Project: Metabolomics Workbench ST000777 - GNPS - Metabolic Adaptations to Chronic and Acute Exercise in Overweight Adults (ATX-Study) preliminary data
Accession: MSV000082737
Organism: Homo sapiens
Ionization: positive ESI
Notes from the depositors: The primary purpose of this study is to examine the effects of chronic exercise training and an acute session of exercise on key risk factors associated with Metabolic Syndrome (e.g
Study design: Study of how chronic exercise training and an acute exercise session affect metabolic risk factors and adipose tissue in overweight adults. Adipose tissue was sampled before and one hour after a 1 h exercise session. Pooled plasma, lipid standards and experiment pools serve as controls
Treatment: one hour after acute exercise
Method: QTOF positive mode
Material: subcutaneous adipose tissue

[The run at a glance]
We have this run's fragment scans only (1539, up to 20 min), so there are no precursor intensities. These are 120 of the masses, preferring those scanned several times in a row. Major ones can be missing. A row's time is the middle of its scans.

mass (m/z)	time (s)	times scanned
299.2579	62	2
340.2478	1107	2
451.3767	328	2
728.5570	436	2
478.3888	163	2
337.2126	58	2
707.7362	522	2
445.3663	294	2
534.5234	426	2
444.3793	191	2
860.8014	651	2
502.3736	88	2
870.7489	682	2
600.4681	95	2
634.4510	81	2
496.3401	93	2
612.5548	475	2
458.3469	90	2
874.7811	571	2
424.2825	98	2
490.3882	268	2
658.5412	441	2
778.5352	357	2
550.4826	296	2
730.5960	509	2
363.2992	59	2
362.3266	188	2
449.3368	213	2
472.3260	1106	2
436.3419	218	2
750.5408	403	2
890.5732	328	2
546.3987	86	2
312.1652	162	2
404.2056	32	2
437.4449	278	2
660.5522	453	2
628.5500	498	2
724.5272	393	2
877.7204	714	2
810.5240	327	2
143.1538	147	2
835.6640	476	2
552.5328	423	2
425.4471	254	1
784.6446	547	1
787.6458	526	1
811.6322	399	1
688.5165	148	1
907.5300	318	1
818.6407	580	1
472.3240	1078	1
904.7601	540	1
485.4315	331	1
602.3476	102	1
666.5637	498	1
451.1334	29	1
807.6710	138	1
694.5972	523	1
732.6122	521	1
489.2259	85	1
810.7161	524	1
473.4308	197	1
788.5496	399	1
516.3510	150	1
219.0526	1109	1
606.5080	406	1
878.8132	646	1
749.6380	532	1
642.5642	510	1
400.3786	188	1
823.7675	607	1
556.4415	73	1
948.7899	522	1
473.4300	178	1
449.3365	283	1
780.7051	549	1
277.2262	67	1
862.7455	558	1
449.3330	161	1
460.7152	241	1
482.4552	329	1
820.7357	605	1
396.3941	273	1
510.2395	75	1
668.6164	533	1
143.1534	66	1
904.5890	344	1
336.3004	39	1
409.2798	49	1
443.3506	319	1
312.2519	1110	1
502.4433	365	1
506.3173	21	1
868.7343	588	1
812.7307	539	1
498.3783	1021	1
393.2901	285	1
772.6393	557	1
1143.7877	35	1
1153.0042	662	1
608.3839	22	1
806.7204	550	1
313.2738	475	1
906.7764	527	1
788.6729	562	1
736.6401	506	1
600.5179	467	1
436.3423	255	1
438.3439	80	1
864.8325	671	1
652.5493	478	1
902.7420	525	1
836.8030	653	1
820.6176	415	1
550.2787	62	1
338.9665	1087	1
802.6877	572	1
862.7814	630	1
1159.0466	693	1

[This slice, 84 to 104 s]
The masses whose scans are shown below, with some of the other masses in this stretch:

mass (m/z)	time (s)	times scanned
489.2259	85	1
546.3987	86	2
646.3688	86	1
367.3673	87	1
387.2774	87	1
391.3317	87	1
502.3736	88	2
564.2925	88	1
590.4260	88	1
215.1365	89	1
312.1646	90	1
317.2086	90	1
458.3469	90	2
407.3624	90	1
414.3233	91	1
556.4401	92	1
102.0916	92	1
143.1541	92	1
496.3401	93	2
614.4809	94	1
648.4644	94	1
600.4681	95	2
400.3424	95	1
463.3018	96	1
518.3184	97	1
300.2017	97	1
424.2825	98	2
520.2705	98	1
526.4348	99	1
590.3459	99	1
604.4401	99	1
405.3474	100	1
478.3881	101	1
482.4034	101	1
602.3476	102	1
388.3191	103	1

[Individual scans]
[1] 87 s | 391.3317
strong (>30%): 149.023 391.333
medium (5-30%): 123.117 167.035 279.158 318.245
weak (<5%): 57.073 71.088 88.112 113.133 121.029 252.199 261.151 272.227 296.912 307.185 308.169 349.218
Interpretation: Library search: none. Formula candidates: C22H48O3P+, score 0.13. Low-mass fragments fit 123.117 C9H15+.

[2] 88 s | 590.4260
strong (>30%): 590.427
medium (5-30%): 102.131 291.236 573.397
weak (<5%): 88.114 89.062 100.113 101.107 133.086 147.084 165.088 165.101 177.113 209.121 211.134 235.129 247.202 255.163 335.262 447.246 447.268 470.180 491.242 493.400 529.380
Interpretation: Tentative composition C31H60NO9+. This scan alone may not settle the call.
Possible structures for C31H56O9 [M+NH4]+ (probability):
  CCCCCCCCCc1ccc(OCCOCCOCCOCCOCCOCCOCCOCCO)cc1 (0.38)
  not listed (0.62)

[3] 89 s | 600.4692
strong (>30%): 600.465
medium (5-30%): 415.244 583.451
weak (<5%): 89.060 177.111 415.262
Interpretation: Tentative composition C30H66NO10+. This scan alone may not settle the call.

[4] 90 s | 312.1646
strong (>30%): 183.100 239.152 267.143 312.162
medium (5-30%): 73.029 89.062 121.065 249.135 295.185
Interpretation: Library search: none. Formula: undetermined. Low-mass fragments fit 121.065 C8H9O+, 73.029 C3H5O2+.

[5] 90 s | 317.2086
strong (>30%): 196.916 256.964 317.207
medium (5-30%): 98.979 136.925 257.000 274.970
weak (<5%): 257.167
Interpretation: Tentative composition C18H30NaO3+. This ion alone may not settle the call. Some main peaks are unassigned, so the spectrum may be mixed.

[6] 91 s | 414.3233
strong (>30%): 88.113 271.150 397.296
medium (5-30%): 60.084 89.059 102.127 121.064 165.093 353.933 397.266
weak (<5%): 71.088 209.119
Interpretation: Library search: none. Formula: undetermined. Low-mass fragments fit 89.059 C4H9O2+, 88.113 C5H14N+.

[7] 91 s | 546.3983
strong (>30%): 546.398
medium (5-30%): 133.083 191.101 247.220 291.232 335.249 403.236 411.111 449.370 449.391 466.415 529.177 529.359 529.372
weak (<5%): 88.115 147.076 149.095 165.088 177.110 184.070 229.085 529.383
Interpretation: Composition C29H56NO8+; not identified further. This scan alone may not settle the call.

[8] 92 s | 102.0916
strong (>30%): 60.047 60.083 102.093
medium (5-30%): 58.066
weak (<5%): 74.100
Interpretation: Tentative composition C5H12NO+.

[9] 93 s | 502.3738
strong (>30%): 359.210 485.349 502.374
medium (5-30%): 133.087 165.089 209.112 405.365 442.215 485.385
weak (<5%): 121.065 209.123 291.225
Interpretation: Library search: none. Formula: undetermined. Mass differences fit NH3 to 485.349.

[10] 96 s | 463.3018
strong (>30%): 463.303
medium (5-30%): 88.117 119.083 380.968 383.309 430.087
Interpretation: Tentative composition C25H44NaO6+. This ion alone may not settle the call.

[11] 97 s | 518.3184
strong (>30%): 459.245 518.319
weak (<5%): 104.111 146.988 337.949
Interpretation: Composition C24H50NNaO7P+; not identified further. This ion alone may not settle the call.

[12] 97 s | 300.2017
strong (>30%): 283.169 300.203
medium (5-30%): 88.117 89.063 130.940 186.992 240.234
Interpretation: Tentative composition C12H30NO7+. This scan alone may not settle the call.

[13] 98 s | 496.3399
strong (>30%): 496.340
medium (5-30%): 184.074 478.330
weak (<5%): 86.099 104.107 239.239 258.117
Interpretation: Fragments: 478.330 C24H49NO6P+, 184.074 C5H15NO4P+, 104.107 C5H14NO+. Lipid: LPC 16:0 (C24H50NO7P, [M+H]+). Branching and the place of the chain on the backbone are not determined.

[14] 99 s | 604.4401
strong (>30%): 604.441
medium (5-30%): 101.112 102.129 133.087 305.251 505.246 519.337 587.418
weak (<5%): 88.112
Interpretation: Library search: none. Formula: undetermined. Mass differences fit NH3 to 587.418. Low-mass fragments fit 102.129 C6H16N+, 88.112 C5H14N+.

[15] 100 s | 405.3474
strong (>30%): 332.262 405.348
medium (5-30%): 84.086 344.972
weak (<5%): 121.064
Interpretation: Composition C25H45N2O2+; not identified further. This scan alone may not settle the call.

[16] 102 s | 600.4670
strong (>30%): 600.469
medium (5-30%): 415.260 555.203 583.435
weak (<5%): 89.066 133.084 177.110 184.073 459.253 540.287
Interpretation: Composition C30H66NO10+; not identified further. This scan alone may not settle the call.

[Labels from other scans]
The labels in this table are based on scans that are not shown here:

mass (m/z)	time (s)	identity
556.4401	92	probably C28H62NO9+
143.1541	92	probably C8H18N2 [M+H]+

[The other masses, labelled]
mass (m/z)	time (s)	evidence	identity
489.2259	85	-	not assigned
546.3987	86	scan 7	probably C29H56NO8+, in a PEG-type series, so probably a contaminant
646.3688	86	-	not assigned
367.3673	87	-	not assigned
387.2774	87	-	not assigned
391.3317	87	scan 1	not assigned
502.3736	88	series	probably an ethoxylated polymer, in a series with steps of C2H4O
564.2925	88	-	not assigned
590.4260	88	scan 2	tentatively C31H60NO9+, in a PEG-type series, so probably a contaminant
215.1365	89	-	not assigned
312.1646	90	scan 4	not assigned
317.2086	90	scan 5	tentatively C18H30NaO3+ (the spectrum may be mixed)
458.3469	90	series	probably an ethoxylated polymer, in a series with steps of C2H4O
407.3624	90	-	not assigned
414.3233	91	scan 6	not assigned
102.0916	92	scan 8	tentatively C5H12NO+
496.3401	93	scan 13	LPC 16:0, C24H50NO7P [M+H]+
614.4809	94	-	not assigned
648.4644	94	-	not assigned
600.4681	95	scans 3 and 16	tentatively C30H66NO10+
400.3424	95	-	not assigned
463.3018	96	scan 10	tentatively C25H44NaO6+
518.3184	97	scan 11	probably C24H50NNaO7P+
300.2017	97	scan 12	tentatively C12H30NO7+
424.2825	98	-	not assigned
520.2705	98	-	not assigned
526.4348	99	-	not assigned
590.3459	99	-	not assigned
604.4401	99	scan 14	not assigned
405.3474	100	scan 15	probably C25H45N2O2+
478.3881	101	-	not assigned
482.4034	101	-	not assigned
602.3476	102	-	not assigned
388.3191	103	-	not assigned